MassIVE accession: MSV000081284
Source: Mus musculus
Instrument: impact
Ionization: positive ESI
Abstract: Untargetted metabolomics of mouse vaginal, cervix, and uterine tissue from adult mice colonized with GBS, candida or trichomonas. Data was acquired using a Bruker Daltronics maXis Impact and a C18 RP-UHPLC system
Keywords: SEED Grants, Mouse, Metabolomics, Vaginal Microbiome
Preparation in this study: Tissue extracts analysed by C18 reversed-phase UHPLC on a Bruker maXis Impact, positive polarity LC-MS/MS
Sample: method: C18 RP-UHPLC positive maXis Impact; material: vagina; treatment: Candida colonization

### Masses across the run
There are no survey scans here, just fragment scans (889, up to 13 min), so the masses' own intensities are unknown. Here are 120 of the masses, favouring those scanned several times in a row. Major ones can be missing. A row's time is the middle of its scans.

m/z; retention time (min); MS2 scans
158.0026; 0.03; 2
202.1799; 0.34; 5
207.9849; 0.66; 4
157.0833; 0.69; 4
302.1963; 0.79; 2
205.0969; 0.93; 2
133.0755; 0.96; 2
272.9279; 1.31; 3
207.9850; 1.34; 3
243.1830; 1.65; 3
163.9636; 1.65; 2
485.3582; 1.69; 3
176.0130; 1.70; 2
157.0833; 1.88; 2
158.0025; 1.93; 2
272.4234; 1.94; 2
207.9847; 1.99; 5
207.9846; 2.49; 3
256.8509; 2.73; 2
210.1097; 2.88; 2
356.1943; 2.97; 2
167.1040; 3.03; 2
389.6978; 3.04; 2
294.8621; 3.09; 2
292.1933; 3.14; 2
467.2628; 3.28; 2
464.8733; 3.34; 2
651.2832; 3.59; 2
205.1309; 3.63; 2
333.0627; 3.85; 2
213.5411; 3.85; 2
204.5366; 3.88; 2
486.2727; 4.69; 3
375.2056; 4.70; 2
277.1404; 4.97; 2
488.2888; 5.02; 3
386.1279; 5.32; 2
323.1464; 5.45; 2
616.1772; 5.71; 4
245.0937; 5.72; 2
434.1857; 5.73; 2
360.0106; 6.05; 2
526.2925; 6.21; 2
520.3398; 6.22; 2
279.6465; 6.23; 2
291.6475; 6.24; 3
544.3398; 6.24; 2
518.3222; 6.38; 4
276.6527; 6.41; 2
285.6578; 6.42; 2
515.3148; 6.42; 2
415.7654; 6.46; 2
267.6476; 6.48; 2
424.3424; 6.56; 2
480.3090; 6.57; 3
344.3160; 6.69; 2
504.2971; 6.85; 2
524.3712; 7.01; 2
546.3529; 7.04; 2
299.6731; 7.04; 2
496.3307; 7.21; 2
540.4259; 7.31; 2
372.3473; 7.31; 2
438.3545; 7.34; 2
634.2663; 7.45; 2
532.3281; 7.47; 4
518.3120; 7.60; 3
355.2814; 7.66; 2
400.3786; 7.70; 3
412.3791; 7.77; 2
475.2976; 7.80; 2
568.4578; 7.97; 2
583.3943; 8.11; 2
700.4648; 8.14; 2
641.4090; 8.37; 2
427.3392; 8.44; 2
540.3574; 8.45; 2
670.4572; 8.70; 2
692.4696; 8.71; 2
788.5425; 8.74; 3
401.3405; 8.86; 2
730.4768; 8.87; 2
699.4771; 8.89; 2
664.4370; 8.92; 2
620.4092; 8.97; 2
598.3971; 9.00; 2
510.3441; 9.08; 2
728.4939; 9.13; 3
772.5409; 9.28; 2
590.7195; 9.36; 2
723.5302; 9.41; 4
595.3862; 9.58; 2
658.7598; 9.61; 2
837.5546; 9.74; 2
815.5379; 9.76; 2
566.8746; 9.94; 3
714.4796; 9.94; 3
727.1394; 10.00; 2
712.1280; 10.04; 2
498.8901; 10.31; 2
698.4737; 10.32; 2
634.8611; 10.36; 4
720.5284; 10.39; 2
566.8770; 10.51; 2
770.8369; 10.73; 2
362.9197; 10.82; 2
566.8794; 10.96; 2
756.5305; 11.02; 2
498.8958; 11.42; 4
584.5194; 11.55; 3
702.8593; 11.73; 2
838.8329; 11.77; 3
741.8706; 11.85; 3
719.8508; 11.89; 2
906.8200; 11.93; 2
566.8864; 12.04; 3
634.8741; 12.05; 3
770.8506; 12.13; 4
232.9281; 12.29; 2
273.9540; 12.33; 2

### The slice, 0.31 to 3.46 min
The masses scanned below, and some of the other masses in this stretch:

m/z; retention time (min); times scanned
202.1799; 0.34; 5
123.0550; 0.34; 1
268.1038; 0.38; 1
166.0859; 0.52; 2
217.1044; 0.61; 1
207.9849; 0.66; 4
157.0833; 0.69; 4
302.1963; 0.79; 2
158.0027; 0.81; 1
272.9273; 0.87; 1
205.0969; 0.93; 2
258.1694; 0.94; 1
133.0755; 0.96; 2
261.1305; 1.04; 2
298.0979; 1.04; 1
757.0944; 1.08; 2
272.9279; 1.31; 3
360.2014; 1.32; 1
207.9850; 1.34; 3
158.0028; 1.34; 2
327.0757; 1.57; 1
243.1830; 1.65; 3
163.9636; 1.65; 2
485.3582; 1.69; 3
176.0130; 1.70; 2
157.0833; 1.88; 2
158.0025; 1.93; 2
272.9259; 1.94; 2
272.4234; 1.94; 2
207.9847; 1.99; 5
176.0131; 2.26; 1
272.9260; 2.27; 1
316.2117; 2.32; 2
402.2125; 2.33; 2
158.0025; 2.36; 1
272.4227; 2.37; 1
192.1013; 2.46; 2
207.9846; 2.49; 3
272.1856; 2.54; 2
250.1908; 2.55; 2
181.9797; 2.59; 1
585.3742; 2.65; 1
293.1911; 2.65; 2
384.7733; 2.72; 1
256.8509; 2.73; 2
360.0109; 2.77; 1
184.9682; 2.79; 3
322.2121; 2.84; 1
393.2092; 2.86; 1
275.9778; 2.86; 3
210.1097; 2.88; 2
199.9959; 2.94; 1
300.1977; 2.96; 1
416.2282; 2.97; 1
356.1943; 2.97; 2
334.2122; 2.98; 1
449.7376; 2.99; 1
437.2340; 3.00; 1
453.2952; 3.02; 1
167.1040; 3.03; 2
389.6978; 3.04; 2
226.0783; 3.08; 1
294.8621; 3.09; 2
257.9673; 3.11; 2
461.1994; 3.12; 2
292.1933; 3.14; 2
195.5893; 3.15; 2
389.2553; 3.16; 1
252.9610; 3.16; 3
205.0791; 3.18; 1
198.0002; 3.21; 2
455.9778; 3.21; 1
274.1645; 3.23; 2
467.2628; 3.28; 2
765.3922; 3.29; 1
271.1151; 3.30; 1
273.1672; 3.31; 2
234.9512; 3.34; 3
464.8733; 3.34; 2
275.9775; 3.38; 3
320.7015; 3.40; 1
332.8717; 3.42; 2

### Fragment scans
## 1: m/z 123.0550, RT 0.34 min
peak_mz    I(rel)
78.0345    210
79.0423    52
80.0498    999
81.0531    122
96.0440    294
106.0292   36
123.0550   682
[M+H]+ of C6H6N2O: Nicotinamide, NC(=O)c1cccnc1. Class: Pyridines and derivatives.
Chance of each structure for C6H6N2O [M+H]+: Nicotinamide, NC(=O)c1cccnc1 (0.91) | other (0.09)

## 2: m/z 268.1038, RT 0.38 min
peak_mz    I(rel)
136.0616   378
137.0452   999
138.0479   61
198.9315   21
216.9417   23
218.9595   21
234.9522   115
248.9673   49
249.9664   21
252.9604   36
Neutral losses: C5H8O4 to 136.0616. Fragment formulas: 137.0452 C5H5N4O+, 136.0616 C5H6N5+. Tentatively Adenosine, Nc1ncnc2c1ncn2C1OC(CO)C(O)C1O (C10H13N5O4, [M+H]+). Class: Purine nucleosides.
Chance of each structure for C10H13N5O4 [M+H]+: Adenosine, Nc1ncnc2c1ncn2C1OC(CO)C(O)C1O (0.59) | NC1(n2cnc3c(=O)[nH]cnc32)OC(CO)CC1O (0.03) | Nc1nncc2c1ncn2C1OC(CO)C(O)C1O (0.03) | 2-(6-aminopurin-9-yl)-5-methoxyoxolane-3,4-diol, COC1OC(n2cnc3c(N)ncnc32)C(O)C1O (0.03) | other (0.32)

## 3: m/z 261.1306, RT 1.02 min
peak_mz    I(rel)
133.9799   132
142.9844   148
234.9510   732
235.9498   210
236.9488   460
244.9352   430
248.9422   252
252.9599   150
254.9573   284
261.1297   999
Reads as inorganic or metal-containing ion.

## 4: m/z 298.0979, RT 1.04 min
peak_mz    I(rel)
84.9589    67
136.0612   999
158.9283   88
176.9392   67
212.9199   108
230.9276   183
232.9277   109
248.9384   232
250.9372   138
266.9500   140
Tentatively 5'-methylthioadenosine, CSCC1OC(n2cnc3c(N)ncnc32)C(O)C1O or a related isomer (C11H15N5O3S, [M+H]+). A better scan would help confirm this.
Chance of each structure for C11H15N5O3S [M+H]+: 5'-methylthioadenosine, CSCC1OC(n2cnc3c(N)ncnc32)C(O)C1O (0.28) | other (0.72)

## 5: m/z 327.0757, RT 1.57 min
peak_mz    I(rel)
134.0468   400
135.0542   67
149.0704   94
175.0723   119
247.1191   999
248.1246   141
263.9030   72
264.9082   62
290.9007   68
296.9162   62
Neutral losses: SO3 to 247.1191. Assigned product ions: 247.1191 C12H15N4O2+, 149.0704 C8H9N2O+. Best ion formula, uncertain: C12H15N4O5S+.

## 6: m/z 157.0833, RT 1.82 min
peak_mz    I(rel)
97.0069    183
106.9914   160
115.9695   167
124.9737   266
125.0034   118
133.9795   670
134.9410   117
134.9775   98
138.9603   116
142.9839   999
Best ion formula, uncertain: C6H14NaO3+. The call may need more than this one scan. Much of the strong signal is not assigned to this ion.

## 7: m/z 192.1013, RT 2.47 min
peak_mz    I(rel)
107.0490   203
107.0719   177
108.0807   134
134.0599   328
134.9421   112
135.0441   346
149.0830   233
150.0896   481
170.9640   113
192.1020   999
Neutral losses: C2H2O to 150.0896. Best ion formula, uncertain: C11H14NO2+. The call may need more than this one scan.

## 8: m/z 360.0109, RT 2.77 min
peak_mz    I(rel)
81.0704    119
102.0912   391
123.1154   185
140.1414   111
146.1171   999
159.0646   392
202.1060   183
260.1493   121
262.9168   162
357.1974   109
By mass alone: 102.0912 C5H12NO+, 81.0704 C6H9+.

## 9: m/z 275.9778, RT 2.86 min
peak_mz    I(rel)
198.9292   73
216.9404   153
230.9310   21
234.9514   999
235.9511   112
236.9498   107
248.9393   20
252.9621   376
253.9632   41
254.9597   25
Reads as inorganic or metal-containing ion.

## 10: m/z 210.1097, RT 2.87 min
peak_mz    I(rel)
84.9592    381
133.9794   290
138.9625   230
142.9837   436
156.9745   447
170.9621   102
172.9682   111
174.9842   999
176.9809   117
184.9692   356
Reads as inorganic or metal-containing ion.

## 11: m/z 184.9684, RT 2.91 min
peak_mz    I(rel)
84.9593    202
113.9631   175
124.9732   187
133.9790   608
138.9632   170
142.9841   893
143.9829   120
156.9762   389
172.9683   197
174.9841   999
Reads as inorganic or metal-containing ion.

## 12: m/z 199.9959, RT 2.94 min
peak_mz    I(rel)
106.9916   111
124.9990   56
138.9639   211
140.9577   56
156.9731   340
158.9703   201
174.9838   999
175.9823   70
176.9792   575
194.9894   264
Reads as inorganic or metal-containing ion.

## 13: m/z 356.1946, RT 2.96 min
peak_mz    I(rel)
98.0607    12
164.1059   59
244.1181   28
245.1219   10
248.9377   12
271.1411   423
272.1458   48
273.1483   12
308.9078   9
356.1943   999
Likely formula C18H27N3O3 ([M+Na]+, ion C18H27N3NaO3+). This ion alone may not settle the call.

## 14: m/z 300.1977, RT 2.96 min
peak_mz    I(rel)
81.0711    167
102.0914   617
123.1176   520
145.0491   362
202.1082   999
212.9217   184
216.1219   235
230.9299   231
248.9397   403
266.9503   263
Reads as magnesium adduct ion (MgC12H31NO4Na+).

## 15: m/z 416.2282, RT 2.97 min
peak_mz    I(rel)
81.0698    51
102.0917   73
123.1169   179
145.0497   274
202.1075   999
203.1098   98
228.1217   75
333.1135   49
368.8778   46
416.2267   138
Peaks explained: 228.1217 C11H18NO4+, 202.1075 C9H16NO4+, 145.0497 C6H9O4+, 123.1169 C9H15+. Likely formula C20H33NO8 ([M+H]+, ion C20H34NO8+).
Chance of each structure for C20H33NO8 [M+H]+: COC(=O)CCC(=O)OC1CC(C)(C)N(CCOC(=O)CCC(=O)O)C(C)(C)C1 (in silico) (0.18) | other (0.82)

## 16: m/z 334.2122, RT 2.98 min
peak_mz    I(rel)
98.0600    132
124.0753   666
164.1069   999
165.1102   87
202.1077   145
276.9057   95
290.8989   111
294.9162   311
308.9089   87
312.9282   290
Elutes with scan 13, and together they fit one molecule, C18H27N3O3, as [M+Na]+ there and [M+H]+ here. That would make the ion C18H28N3O3+.

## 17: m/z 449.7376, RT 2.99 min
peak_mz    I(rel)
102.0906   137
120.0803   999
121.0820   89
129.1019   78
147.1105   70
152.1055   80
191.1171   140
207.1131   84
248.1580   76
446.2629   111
By mass alone: 120.0803 C8H10N+.

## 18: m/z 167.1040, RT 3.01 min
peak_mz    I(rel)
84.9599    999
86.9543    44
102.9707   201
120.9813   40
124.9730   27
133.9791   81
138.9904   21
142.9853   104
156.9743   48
Reads as inorganic or metal-containing ion.

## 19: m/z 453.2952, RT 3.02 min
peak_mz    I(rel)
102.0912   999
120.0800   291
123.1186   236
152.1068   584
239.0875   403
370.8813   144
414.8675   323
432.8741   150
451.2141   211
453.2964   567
Fragment formulas: 152.1068 C9H14NO+, 120.0800 C8H10N+, 102.0912 C5H12NO+. Best ion formula, uncertain: C24H41N2O6+.

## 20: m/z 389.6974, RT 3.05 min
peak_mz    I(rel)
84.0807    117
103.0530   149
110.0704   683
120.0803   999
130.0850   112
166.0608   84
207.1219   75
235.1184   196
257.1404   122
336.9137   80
By mass alone: 120.0803 C8H10N+, 110.0704 C5H8N3+, 84.0807 C5H10N+.

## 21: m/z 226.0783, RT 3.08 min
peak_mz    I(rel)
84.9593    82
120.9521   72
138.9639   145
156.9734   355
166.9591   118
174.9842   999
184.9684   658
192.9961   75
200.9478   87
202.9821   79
Reads as inorganic or metal-containing ion.

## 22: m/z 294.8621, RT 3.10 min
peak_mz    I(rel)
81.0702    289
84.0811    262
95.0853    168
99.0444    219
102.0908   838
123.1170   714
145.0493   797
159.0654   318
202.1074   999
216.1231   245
By mass alone: 84.0811 C5H10N+, 81.0702 C6H9+.

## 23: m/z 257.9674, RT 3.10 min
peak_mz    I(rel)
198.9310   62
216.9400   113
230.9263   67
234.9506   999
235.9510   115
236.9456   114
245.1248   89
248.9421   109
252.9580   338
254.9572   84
Reads as inorganic or metal-containing ion.

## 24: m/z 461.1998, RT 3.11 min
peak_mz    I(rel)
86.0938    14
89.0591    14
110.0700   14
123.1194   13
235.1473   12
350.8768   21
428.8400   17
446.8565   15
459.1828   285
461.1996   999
Candidate ion formulas, none certain: C26H29N4O2S+, score 0.13.

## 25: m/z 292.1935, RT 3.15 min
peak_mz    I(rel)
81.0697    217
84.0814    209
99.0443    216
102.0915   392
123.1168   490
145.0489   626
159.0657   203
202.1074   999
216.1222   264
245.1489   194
By mass alone: 102.0915 C5H12NO+, 84.0814 C5H10N+, 81.0697 C6H9+.

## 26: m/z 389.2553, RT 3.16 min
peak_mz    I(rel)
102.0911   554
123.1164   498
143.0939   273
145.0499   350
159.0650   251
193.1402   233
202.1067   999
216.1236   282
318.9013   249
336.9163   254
By mass alone: 123.1164 C9H15+.

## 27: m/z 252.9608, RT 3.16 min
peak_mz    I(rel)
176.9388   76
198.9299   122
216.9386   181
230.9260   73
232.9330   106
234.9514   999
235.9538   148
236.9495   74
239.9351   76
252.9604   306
Reads as inorganic or metal-containing ion.

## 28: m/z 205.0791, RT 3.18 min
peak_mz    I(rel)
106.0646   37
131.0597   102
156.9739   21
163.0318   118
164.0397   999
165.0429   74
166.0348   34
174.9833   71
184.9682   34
Peaks explained: 163.0318 C8H7N2S+, 131.0597 C8H7N2+. Likely formula C11H12N2S ([M+H]+, ion C11H13N2S+).

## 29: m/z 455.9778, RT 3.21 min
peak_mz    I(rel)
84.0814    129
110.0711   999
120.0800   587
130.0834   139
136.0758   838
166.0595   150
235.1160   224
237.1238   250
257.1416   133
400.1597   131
By mass alone: 136.0758 C8H10NO+, 120.0800 C8H10N+, 84.0814 C5H10N+.

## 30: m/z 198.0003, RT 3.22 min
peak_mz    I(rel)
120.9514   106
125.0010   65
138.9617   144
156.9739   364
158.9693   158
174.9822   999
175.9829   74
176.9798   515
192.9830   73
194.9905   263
Reads as inorganic or metal-containing ion.

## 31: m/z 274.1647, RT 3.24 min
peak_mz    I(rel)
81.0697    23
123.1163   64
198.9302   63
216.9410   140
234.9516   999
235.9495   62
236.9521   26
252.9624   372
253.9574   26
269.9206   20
Reads as inorganic or metal-containing ion.

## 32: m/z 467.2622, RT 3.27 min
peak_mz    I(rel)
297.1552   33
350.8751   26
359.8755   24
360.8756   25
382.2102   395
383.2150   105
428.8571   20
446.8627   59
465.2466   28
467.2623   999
Likely formula C24H36N4O4 ([M+Na]+, ion C24H36N4NaO4+). A better scan would help confirm this.
Chance of each structure for C24H36N4O4 [M+Na]+: CC(C)NC(=O)N1CCC(CC(=O)O)C(CCN2CC3CC(C2)c2cccc(=O)n2C3)C1 (0.10) | CCCNC(=O)N(C)CC1Oc2ncc(C3=CCCC3)cc2C(=O)N(C(C)CO)CC1C (0.04) | other (0.86)

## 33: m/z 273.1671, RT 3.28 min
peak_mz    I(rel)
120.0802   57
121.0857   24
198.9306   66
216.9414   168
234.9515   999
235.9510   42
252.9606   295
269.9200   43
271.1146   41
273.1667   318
Reads as inorganic or metal-containing ion.

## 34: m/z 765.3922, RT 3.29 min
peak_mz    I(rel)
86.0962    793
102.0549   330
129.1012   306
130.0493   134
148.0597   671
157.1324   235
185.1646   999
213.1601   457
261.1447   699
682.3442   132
By mass alone: 130.0493 C5H8NO3+, 102.0549 C4H8NO2+, 86.0962 C5H12N+.

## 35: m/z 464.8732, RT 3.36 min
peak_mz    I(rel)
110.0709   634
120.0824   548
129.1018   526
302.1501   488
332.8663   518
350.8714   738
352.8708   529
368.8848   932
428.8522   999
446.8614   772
Reads as inorganic or metal-containing ion.

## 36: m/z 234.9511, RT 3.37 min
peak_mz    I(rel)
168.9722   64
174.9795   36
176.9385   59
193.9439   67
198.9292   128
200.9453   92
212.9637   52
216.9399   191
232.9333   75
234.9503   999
Reads as inorganic or metal-containing ion.

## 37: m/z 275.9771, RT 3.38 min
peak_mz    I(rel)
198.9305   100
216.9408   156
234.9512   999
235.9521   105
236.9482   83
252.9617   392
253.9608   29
Reads as inorganic or metal-containing ion.

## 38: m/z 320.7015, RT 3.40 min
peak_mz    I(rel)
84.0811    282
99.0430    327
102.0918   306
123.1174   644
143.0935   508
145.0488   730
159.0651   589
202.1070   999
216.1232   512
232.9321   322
By mass alone: 102.0918 C5H12NO+, 84.0811 C5H10N+.

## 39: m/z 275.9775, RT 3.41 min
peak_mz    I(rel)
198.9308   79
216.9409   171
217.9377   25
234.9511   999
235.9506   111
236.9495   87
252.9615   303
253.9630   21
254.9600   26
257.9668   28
Reads as inorganic or metal-containing ion.

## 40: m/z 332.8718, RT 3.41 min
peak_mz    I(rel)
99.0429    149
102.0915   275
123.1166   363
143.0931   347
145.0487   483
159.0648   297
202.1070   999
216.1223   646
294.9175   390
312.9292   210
By mass alone: 123.1166 C9H15+, 102.0915 C5H12NO+.

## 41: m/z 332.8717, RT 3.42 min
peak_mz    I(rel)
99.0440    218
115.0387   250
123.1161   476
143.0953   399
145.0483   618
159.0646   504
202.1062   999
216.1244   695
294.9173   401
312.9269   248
By mass alone: 123.1161 C9H15+, 115.0387 C5H7O3+, 99.0440 C5H7O2+.

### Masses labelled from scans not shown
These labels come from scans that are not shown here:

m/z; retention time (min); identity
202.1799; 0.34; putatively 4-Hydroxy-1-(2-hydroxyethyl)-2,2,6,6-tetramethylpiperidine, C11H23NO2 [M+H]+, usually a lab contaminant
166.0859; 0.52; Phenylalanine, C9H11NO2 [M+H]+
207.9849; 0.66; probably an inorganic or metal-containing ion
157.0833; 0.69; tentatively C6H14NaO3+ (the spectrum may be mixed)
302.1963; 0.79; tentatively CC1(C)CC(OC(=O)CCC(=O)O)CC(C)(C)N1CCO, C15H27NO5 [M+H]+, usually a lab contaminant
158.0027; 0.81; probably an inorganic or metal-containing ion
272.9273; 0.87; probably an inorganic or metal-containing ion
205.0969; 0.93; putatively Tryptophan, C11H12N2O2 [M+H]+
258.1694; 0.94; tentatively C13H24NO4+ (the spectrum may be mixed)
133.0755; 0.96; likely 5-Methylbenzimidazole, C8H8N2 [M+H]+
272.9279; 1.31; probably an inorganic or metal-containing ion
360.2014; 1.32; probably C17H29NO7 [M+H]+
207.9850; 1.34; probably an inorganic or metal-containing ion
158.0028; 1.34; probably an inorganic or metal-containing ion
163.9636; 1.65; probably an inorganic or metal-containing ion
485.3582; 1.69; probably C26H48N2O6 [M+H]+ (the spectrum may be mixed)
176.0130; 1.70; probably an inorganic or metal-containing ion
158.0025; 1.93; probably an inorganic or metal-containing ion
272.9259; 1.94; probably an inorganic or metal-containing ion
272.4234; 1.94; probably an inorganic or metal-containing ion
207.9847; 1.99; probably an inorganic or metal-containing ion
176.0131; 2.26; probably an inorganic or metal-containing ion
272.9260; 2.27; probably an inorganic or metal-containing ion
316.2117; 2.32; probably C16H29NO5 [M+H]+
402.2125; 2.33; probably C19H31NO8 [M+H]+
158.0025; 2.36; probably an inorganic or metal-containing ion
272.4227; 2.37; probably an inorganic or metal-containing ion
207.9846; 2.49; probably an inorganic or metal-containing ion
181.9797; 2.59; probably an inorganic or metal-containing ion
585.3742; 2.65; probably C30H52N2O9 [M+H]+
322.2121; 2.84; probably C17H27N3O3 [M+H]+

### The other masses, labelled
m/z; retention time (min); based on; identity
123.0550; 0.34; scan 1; Nicotinamide, C6H6N2O [M+H]+
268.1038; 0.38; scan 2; tentatively Adenosine, C10H13N5O4 [M+H]+
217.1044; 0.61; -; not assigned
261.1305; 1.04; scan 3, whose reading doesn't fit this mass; not assigned
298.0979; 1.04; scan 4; tentatively 5'-methylthioadenosine or an isomer, C11H15N5O3S [M+H]+
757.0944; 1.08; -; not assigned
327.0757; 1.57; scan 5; tentatively C12H15N4O5S+
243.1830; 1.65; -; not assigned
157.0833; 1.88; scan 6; tentatively C6H14NaO3+ (the spectrum may be mixed)
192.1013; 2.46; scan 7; tentatively C11H14NO2+
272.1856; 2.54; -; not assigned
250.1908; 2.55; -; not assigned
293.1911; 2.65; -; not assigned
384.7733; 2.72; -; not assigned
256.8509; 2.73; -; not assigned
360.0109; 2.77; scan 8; not assigned
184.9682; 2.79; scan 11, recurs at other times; probably an inorganic or metal-containing ion (perhaps background, or a peak's tail)
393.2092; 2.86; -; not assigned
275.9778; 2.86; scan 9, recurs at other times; probably an inorganic or metal-containing ion (perhaps background, or a peak's tail)
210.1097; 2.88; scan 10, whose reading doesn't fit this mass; not assigned
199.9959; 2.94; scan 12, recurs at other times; probably an inorganic or metal-containing ion (perhaps background, or a peak's tail)
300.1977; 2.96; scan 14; probably a magnesium adduct ion
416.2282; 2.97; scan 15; probably C20H33NO8 [M+H]+
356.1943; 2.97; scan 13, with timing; probably [M+Na]+ of the molecule that gives 334.2122 (C18H27N3O3)
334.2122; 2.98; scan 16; probably C18H27N3O3 [M+H]+
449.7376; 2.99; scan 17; not assigned
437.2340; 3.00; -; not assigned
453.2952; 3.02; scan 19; tentatively C24H41N2O6+
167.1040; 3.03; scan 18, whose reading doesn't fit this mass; not assigned
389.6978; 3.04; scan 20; not assigned
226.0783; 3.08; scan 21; probably an inorganic or metal-containing ion
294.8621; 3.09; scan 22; not assigned
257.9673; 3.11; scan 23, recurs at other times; probably an inorganic or metal-containing ion (perhaps background, or a peak's tail)
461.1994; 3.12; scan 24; not assigned
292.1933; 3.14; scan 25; not assigned
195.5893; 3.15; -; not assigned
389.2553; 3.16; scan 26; not assigned
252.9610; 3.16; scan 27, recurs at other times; probably an inorganic or metal-containing ion (perhaps background, or a peak's tail)
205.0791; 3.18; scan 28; probably C11H12N2S [M+H]+
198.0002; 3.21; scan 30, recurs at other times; probably an inorganic or metal-containing ion (perhaps background, or a peak's tail)
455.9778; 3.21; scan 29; not assigned
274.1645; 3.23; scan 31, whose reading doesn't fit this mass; not assigned
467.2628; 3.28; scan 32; probably C24H36N4O4 [M+Na]+
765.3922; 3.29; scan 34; not assigned
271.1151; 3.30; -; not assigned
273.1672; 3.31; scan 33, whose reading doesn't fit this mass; not assigned
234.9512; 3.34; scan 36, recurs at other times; probably an inorganic or metal-containing ion (perhaps background, or a peak's tail)
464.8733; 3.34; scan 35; probably an inorganic or metal-containing ion
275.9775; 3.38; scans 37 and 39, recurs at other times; probably an inorganic or metal-containing ion (perhaps background, or a peak's tail)
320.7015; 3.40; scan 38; not assigned
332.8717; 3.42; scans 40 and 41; not assigned

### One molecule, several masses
- At 2.98 min, 2 masses probably come from one molecule, C18H27N3O3: 334.2122 [M+H]+ and 356.1943 [M+Na]+.